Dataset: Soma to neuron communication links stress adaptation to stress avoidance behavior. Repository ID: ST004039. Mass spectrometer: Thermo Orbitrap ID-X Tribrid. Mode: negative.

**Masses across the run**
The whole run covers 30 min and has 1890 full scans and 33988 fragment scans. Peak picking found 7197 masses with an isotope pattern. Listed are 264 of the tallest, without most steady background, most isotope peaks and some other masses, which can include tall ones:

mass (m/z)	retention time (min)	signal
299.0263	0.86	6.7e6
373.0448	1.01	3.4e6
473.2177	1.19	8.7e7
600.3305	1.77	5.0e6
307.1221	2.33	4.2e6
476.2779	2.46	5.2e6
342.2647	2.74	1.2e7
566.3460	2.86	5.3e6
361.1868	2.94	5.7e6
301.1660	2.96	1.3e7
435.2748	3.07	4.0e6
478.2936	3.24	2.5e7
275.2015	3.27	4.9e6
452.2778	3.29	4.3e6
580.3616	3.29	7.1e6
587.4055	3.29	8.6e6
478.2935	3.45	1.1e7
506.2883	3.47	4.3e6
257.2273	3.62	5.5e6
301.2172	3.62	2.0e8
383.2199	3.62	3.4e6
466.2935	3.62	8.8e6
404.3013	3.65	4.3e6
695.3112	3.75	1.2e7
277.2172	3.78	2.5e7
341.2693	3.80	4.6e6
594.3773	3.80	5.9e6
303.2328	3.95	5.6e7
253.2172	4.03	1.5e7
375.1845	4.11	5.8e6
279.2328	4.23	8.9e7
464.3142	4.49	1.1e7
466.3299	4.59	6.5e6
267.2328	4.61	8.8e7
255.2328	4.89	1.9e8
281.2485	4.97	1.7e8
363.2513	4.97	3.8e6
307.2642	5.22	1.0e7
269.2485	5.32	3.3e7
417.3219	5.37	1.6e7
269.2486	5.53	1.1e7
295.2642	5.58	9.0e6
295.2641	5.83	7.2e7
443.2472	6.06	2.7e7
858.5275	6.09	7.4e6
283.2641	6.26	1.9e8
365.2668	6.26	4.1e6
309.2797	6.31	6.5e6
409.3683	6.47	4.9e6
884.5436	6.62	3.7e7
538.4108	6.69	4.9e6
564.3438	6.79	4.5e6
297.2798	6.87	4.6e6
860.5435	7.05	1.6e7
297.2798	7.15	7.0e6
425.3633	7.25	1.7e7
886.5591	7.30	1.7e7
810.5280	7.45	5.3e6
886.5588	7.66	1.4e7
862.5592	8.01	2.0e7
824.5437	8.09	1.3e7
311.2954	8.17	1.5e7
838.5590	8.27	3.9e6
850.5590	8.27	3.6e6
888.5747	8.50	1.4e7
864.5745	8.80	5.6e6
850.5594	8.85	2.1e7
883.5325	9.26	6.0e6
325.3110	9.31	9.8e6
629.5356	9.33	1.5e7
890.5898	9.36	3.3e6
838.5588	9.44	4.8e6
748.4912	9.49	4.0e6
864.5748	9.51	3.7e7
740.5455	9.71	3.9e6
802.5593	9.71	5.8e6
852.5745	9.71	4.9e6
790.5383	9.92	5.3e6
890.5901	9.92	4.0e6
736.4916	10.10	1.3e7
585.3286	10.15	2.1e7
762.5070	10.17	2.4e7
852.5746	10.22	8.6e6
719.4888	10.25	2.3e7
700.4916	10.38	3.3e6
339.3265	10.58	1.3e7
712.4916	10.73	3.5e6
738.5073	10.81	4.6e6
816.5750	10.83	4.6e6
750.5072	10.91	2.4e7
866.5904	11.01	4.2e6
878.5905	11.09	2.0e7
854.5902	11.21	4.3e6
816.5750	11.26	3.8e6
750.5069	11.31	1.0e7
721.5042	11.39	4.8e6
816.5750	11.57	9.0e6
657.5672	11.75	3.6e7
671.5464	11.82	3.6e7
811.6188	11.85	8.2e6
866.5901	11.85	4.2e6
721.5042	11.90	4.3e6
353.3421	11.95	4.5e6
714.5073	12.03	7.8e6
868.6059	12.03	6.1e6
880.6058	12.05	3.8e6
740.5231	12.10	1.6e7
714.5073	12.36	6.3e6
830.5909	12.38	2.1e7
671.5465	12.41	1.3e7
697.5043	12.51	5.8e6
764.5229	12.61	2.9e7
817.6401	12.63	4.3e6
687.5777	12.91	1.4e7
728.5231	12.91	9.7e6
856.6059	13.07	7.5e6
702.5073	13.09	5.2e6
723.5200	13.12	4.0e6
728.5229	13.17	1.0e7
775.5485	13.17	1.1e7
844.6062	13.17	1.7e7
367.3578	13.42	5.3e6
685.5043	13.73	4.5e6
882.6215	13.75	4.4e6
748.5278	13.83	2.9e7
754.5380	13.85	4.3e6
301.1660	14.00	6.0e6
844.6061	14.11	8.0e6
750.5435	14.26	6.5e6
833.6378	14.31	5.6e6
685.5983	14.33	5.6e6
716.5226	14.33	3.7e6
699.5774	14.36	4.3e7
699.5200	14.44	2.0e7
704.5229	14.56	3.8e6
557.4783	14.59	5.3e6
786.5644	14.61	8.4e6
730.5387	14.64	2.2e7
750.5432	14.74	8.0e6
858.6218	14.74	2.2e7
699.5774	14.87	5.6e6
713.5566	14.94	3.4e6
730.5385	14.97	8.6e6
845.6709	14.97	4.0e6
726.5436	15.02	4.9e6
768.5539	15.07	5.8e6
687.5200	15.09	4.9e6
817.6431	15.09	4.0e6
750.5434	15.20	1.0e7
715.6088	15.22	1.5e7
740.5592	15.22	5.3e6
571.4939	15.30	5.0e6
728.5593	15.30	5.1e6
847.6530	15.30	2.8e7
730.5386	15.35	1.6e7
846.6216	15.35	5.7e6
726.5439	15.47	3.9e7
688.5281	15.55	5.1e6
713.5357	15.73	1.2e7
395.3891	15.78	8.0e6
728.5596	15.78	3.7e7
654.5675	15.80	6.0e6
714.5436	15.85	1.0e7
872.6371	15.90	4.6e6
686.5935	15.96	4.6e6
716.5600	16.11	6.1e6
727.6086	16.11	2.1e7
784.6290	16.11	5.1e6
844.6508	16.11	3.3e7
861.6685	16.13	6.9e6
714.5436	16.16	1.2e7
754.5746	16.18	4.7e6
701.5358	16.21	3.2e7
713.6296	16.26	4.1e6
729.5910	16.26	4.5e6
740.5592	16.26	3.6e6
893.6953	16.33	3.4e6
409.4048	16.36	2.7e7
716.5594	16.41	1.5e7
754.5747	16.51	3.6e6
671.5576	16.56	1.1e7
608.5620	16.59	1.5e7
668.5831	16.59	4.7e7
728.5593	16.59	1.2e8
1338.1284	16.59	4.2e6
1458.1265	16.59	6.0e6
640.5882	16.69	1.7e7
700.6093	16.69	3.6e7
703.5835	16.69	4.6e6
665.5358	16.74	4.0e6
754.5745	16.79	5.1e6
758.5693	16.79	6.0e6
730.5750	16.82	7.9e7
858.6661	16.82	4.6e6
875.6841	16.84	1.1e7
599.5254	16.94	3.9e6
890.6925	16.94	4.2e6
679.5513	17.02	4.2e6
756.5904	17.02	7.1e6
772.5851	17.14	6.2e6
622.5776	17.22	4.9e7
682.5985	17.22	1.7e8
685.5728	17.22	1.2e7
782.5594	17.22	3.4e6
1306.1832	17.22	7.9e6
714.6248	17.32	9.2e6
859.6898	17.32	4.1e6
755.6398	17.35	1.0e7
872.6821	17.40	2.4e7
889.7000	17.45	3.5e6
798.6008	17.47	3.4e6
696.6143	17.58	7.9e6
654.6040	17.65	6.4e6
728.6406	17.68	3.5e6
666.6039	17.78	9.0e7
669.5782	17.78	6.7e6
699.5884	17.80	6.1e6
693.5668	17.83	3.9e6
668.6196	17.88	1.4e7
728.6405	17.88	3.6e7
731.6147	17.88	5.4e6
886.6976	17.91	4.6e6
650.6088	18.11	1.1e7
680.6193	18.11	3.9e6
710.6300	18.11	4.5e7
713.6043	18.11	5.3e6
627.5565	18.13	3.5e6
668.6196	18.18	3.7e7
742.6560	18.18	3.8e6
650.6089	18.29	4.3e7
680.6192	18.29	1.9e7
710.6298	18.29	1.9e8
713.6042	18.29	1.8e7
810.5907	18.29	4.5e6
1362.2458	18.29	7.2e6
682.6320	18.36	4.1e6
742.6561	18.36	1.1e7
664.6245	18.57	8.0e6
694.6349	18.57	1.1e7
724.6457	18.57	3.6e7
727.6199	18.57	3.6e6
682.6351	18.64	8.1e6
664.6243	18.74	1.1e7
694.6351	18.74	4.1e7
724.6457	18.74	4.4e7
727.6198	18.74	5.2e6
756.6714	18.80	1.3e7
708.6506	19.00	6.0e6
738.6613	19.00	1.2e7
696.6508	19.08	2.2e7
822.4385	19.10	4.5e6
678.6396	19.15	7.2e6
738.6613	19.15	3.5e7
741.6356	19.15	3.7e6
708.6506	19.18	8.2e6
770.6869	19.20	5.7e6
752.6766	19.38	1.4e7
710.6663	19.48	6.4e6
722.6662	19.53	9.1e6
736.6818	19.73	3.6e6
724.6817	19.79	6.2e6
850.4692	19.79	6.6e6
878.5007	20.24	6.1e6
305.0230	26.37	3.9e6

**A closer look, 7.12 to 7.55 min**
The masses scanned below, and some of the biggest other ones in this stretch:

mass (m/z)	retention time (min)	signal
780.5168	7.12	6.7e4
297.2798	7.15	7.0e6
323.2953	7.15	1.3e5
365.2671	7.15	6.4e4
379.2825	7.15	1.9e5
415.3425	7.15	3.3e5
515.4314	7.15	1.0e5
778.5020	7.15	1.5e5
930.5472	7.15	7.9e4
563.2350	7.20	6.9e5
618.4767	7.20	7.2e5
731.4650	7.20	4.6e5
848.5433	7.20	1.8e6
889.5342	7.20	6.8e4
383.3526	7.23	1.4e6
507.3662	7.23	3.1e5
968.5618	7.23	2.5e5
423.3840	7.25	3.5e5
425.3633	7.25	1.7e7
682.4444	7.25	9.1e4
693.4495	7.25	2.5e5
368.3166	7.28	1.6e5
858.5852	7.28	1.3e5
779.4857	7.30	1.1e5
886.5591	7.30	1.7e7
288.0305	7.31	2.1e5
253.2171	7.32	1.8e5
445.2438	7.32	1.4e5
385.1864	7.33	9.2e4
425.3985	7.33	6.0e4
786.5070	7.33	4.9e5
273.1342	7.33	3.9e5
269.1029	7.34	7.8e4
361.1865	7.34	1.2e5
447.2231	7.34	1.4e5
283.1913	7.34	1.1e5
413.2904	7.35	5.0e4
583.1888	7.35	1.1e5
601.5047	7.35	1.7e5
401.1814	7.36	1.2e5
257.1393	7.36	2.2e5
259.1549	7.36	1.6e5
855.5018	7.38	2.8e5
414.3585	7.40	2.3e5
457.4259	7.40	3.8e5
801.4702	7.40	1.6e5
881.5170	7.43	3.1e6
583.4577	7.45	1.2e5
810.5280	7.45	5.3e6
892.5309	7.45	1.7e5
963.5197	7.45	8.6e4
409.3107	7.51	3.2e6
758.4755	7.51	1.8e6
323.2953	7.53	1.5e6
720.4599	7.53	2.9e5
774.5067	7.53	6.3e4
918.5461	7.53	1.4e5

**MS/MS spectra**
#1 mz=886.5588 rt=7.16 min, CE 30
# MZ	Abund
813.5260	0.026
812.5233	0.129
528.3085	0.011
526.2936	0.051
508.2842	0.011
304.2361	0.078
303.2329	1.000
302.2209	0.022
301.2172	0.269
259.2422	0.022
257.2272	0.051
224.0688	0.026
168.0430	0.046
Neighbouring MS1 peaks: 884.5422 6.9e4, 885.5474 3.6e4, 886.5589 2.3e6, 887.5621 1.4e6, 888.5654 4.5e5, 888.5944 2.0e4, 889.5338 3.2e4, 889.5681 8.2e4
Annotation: The fragments point to phosphatidylcholine: PC 20:4_20:5, C48H78NO8P, [M+CH3COO]-. Chain lengths come from the fragments; sn-positions and double-bond positions are open.
Peaks:
168.0430 = C4H11NO4P-
257.2272 = C19H29-
301.2172 = C20H29O2-
303.2329 = C20H31O2-
526.2936 = C27H45NO7P-
812.5233 = C47H75NO8P- (loss of C3H6O2)

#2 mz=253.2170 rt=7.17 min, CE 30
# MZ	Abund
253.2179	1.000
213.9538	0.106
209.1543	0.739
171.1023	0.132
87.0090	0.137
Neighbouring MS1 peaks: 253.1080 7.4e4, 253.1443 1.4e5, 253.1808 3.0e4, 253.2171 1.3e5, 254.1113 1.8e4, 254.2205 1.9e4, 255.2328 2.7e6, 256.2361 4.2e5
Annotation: Ion C16H29O2-, likely [M-H]- of C16H30O2; structure open. Confidence 0.77. The spectrum may be mixed.
Peaks:
209.1543 = C13H21O2- (loss of C3H8)
253.2179 = C16H29O2- (precursor)

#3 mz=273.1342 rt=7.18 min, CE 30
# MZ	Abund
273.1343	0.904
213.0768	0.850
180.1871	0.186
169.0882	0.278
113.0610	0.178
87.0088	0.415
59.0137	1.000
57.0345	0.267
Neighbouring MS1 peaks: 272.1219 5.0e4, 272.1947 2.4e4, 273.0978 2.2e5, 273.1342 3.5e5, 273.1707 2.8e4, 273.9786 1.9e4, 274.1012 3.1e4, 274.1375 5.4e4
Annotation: Composition C13H21O6-; not identified further. Confidence 1.00.
Peaks:
57.0345 = C3H5O-
59.0137 = C2H3O2-
87.0088 = C3H3O3-
113.0610 = C6H9O2-
213.0768 = C10H13O5- (loss of C3H8O)
273.1343 = C13H21O6- (precursor)

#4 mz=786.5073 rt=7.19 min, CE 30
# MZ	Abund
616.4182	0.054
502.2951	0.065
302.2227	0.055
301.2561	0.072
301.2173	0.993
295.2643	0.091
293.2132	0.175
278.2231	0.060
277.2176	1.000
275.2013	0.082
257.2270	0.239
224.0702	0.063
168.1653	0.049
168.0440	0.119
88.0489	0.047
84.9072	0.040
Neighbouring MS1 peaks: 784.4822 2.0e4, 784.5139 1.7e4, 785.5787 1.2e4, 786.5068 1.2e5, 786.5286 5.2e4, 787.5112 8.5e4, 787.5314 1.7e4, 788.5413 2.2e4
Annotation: Ion C45H73NO8P-, likely [M-H]- of C45H74NO8P; structure open. Confidence 0.98.
Peaks:
168.0440 = C4H11NO4P-
224.0702 = C7H15NO5P-
257.2270 = C19H29-
275.2013 = C18H27O2-
277.2176 = C18H29O2-
295.2643 = C19H35O2-
301.2173 = C20H29O2-
502.2951 = C25H45NO7P-
Chance of each structure for C45H74NO8P [M-H]-:
CCC=CCC=CCC=CCC=CCC=CCCCC(=O)OC(COC(=O)CCCCC=CCC=CCC=CCCCCC)COP(=O)(O)OCCN(C)C 0.18
CCC=CCC=CCC=CCC=CCC=CCCCC(=O)OCC(COP(=O)(O)OCCN(C)C)OC(=O)CCCCCCCC=CCC=CCC=CCC 0.17
something else 0.65

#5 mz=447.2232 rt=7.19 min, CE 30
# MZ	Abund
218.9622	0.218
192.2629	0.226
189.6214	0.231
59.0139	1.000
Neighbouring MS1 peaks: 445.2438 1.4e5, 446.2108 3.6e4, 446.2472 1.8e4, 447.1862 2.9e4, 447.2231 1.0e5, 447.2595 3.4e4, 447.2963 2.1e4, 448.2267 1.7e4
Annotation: Tentative composition C21H35O10-. This scan alone may not settle the call. Confidence 0.88.
Peaks:
59.0139 = C2H3O2-

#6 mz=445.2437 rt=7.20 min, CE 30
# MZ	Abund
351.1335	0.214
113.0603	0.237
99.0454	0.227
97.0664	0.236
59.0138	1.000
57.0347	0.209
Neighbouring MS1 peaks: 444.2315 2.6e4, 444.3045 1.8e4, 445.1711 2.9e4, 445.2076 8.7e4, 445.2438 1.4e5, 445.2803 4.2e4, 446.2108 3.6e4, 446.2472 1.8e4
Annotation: Tentative composition C22H37O9-. Confidence 0.75. The spectrum may be mixed.
Peaks:
57.0347 = C3H5O-
59.0138 = C2H3O2-
97.0664 = C6H9O-
99.0454 = C5H7O2-
113.0603 = C6H9O2-

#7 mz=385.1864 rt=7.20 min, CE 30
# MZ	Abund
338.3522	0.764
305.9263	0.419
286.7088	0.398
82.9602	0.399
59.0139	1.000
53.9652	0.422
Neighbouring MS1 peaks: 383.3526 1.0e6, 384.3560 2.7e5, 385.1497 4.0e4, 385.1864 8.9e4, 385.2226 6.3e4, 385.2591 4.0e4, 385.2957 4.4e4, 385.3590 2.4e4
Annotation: Composition C19H29O8-; not identified further. This scan alone may not settle the call. The spectrum may be mixed.

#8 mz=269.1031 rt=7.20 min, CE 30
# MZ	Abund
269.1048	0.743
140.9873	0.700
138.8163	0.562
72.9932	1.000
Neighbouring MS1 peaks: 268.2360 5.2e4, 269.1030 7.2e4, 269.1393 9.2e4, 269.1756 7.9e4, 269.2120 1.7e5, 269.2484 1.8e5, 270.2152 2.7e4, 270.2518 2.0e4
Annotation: Composition C13H17O6-; not identified further. This scan alone may not settle the call. The spectrum may be mixed.

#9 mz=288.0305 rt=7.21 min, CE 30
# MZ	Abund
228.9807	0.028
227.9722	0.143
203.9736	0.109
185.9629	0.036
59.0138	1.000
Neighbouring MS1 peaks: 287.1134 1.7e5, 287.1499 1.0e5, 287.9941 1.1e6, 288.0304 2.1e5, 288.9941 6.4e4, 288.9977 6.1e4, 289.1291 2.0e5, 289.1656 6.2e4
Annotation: Ranked ion formulas (unconfirmed): C11H12Cl2N3O2- 0.25. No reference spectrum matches. The spectrum may be mixed.

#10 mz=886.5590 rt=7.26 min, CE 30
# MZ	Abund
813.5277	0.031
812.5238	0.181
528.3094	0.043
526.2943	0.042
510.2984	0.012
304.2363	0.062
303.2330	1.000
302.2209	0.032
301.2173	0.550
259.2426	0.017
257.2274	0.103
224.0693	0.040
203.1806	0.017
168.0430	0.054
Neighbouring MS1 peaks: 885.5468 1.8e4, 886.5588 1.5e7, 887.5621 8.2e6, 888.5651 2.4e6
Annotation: phosphatidylcholine; PC 20:4_20:5; C48H78NO8P; [M+CH3COO]-.
Peaks:
168.0430 = C4H11NO4P-
257.2274 = C19H29-
301.2173 = C20H29O2-
303.2330 = C20H31O2-
526.2943 = C27H45NO7P-
528.3094 = C27H47NO7P-
812.5238 = C47H75NO8P- (loss of C3H6O2)

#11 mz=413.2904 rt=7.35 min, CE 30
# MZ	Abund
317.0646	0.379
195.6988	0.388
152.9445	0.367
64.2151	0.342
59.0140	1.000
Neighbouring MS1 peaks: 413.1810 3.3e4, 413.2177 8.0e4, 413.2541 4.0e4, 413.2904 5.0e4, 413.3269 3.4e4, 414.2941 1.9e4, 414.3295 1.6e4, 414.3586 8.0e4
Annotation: Tentative composition C23H41O6-. Much of the strong signal is not assigned to this ion. The spectrum may be mixed.

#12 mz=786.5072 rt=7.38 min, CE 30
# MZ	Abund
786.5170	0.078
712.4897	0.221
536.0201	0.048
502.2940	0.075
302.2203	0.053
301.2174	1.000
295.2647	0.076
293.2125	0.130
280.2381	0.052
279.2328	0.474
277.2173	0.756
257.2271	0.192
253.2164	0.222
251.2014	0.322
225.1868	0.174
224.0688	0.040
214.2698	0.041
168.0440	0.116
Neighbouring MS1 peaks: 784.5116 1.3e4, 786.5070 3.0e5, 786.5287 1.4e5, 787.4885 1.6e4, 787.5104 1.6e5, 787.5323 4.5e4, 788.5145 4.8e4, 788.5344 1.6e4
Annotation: Ion C45H73NO8P-, likely [M-H]- of C45H74NO8P; structure open. Confidence 0.99.
Peaks:
168.0440 = C4H11NO4P-
224.0688 = C7H15NO5P-
225.1868 = C14H25O2-
251.2014 = C16H27O2-
253.2164 = C16H29O2-
257.2271 = C19H29-
277.2173 = C18H29O2-
279.2328 = C18H31O2-
293.2125 = C18H29O3-
295.2647 = C19H35O2-
301.2174 = C20H29O2-
502.2940 = C25H45NO7P-
786.5170 = C45H73NO8P- (precursor)
Chance of each structure for C45H74NO8P [M-H]-:
CCC=CCC=CCC=CCC=CCC=CCCCC(=O)OC(COC(=O)CCCCCCCC=CCC=CCC=CCC)COP(=O)(O)OCCN(C)C 0.21
CCC=CCC=CCC=CCC=CCC=CCCCC(=O)OCC(COP(=O)(O)OCCN(C)C)OC(=O)CCCCCCCC=CCC=CCC=CCC 0.14
something else 0.65

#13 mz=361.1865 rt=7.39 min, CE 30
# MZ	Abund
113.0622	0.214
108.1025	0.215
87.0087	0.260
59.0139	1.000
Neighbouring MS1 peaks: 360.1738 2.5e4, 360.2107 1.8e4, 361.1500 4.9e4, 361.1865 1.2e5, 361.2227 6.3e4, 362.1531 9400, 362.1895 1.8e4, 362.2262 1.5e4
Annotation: Composition C17H29O8-; not identified further. Confidence 0.97.
Peaks:
59.0139 = C2H3O2-
87.0087 = C3H3O3-

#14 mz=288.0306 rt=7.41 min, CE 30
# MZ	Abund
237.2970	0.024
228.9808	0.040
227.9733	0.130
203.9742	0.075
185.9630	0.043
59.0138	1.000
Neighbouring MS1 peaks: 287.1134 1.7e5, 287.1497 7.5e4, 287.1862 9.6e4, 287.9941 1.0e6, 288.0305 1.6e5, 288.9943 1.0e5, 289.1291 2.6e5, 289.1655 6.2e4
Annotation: Ranked ion formulas (unconfirmed): C11H12Cl2N3O2- 0.58. If right, neutral C11H13Cl2N3O2, [M-H]-. Assuming C11H12Cl2N3O2-: fragments: 227.9733 C8H4Cl2N3O-, 203.9742 C6H4Cl2N3O-, 185.9630 C6H2Cl2N3-, 59.0138 C2H3O2-. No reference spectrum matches. The spectrum may be mixed.

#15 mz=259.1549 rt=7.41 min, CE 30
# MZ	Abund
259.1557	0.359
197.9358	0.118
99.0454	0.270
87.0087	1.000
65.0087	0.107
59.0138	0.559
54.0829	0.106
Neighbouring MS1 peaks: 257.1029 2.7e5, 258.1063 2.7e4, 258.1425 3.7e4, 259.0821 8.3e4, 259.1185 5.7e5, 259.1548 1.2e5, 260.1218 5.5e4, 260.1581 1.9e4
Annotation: Composition C13H23O5-; not identified further. Confidence 1.00.
Peaks:
59.0138 = C2H3O2-
87.0087 = C3H3O3-
99.0454 = C5H7O2-
259.1557 = C13H23O5- (precursor)

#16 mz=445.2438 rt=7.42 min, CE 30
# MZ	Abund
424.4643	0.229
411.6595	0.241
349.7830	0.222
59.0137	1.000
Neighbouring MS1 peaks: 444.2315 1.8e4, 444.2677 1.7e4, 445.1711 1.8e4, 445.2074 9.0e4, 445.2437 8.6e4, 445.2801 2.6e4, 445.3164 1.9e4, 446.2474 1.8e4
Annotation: Tentative composition C22H37O9-. This scan alone may not settle the call. Confidence 0.87. The spectrum may be mixed.
Peaks:
59.0137 = C2H3O2-

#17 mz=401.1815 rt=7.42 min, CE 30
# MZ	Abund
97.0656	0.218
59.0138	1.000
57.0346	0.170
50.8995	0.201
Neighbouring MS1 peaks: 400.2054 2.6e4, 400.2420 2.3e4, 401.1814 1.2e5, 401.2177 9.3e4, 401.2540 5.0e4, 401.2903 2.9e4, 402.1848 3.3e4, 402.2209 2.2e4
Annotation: Tentative composition C19H29O9-. Confidence 0.69. The spectrum may be mixed.
Peaks:
57.0346 = C3H5O-
59.0138 = C2H3O2-
97.0656 = C6H9O-

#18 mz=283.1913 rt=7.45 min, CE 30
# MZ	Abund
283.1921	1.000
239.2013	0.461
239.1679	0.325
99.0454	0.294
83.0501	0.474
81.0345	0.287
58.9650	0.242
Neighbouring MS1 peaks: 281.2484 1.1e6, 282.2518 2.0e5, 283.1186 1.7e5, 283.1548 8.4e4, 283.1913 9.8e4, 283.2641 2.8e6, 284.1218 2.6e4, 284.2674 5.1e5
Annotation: Composition C16H27O4-; not identified further. Confidence 1.00.
Peaks:
81.0345 = C5H5O-
83.0501 = C5H7O-
99.0454 = C5H7O2-
239.2013 = C15H27O2- (loss of CO2)
283.1921 = C16H27O4- (precursor)

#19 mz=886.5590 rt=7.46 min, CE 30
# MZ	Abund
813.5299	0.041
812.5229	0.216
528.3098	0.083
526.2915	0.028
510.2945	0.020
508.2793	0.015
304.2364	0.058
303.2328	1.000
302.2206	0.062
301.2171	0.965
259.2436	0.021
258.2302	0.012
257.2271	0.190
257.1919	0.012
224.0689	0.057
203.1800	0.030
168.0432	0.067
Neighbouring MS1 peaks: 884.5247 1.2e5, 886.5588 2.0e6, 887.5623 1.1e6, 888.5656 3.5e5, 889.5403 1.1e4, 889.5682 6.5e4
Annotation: Level 3: PC 20:4_20:5 | C48H78NO8P | [M+CH3COO]-.
Peaks:
168.0432 = C4H11NO4P-
224.0689 = C7H15NO5P-
257.2271 = C19H29-
301.2171 = C20H29O2-
303.2328 = C20H31O2-
528.3098 = C27H47NO7P-
812.5229 = C47H75NO8P- (loss of C3H6O2)

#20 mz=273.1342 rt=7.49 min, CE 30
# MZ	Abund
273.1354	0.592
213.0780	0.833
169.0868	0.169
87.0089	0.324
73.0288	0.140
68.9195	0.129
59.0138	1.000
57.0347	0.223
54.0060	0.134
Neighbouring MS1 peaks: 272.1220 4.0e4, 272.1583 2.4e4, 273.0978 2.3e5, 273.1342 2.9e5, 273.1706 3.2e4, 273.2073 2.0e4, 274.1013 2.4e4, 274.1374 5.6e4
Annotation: Composition C13H21O6-; not identified further. Confidence 1.00.
Peaks:
57.0347 = C3H5O-
59.0138 = C2H3O2-
73.0288 = C3H5O2-
87.0089 = C3H3O3-
169.0868 = C9H13O3-
273.1354 = C13H21O6- (precursor)

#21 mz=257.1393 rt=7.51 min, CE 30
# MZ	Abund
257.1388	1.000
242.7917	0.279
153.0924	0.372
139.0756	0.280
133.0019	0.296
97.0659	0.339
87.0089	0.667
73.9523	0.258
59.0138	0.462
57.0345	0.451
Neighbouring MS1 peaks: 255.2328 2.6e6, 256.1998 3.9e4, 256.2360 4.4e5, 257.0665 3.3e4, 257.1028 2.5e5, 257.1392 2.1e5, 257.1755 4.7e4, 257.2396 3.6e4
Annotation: Composition C13H21O5-; not identified further. Confidence 0.95.
Peaks:
57.0345 = C3H5O-
59.0138 = C2H3O2-
87.0089 = C3H3O3-
97.0659 = C6H9O-
139.0756 = C8H11O2-
153.0924 = C9H13O2-
257.1388 = C13H21O5- (precursor)

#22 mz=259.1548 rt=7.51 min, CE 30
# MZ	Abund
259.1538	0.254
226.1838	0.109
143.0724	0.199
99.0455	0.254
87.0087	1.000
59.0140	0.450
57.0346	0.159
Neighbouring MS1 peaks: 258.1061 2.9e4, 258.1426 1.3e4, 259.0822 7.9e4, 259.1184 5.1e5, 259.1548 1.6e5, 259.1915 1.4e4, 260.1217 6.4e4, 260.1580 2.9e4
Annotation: Composition C13H23O5-; not identified further. Confidence 1.00.
Peaks:
57.0346 = C3H5O-
59.0140 = C2H3O2-
87.0087 = C3H3O3-
99.0455 = C5H7O2-
259.1538 = C13H23O5- (precursor)

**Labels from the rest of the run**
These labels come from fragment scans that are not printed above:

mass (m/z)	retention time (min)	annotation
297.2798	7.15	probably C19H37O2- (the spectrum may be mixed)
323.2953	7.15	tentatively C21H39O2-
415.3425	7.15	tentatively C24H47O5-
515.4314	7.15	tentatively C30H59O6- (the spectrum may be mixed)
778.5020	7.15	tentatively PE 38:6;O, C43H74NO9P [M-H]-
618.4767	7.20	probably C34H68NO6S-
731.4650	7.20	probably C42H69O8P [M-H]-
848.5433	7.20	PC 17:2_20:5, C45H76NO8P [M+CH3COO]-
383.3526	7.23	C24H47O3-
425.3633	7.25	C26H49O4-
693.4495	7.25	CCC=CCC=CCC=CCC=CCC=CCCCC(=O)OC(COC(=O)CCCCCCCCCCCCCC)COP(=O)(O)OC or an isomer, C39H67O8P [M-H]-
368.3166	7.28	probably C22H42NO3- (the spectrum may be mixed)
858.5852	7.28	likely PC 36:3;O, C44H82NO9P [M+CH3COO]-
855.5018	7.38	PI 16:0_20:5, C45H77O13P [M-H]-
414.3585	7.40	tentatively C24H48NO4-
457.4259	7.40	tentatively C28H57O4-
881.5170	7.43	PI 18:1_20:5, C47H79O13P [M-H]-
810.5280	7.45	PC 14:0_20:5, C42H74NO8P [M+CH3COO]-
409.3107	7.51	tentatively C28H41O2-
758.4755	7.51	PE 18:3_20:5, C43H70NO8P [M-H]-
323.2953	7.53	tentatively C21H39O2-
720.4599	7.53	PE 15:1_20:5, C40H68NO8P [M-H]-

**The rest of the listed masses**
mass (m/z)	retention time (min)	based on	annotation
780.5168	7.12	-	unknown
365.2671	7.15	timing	probably [M-H+HCOONa]- of the molecule that gives 297.2798 (C19H38O2)
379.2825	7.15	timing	probably [M-H+CH3COONa]- of the molecule that gives 297.2798 (C19H38O2)
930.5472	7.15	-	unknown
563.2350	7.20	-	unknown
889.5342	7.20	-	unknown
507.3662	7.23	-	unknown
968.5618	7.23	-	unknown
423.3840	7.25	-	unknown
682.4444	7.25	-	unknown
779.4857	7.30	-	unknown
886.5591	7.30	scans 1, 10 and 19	PC 20:4_20:5, C48H78NO8P [M+CH3COO]-
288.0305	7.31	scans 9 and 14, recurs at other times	unknown (perhaps background, or a peak's tail)
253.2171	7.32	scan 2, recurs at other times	probably C16H30O2 [M-H]- (the spectrum may be mixed) (perhaps background, or a peak's tail)
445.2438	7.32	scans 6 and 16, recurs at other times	tentatively C22H37O9- (the spectrum may be mixed) (perhaps background, or a peak's tail)
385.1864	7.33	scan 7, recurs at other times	probably C19H29O8- (the spectrum may be mixed) (perhaps background, or a peak's tail)
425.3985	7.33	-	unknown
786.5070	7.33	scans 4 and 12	probably C45H74NO8P [M-H]-
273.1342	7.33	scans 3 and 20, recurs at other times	C13H21O6- (perhaps background, or a peak's tail)
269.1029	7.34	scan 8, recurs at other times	probably C13H17O6- (the spectrum may be mixed) (perhaps background, or a peak's tail)
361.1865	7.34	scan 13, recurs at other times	C17H29O8- (perhaps background, or a peak's tail)
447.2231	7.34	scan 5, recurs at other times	tentatively C21H35O10- (perhaps background, or a peak's tail)
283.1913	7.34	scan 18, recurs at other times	C16H27O4- (perhaps background, or a peak's tail)
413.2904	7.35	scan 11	tentatively C23H41O6- (the spectrum may be mixed)
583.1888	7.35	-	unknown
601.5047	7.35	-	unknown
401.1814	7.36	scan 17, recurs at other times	tentatively C19H29O9- (the spectrum may be mixed) (perhaps background, or a peak's tail)
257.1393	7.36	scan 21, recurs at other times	C13H21O5- (perhaps background, or a peak's tail)
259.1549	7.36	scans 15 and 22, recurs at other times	C13H23O5- (perhaps background, or a peak's tail)
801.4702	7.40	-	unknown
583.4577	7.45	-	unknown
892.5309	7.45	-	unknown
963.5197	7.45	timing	probably [M-H+CH3COONa]- of the molecule that gives 881.5170 (PI 18:1_20:5)
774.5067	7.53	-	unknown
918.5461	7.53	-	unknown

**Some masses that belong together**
- At 7.15 min, 3 masses probably come from one molecule, C19H38O2: 297.2798 [M-H]-, 365.2671 [M-H+HCOONa]- and 379.2825 [M-H+CH3COONa]-.
- At 7.43 min, 2 masses probably come from one molecule, PI 18:1_20:5 (C47H79O13P): 881.5170 [M-H]- and 963.5197 [M-H+CH3COONa]-.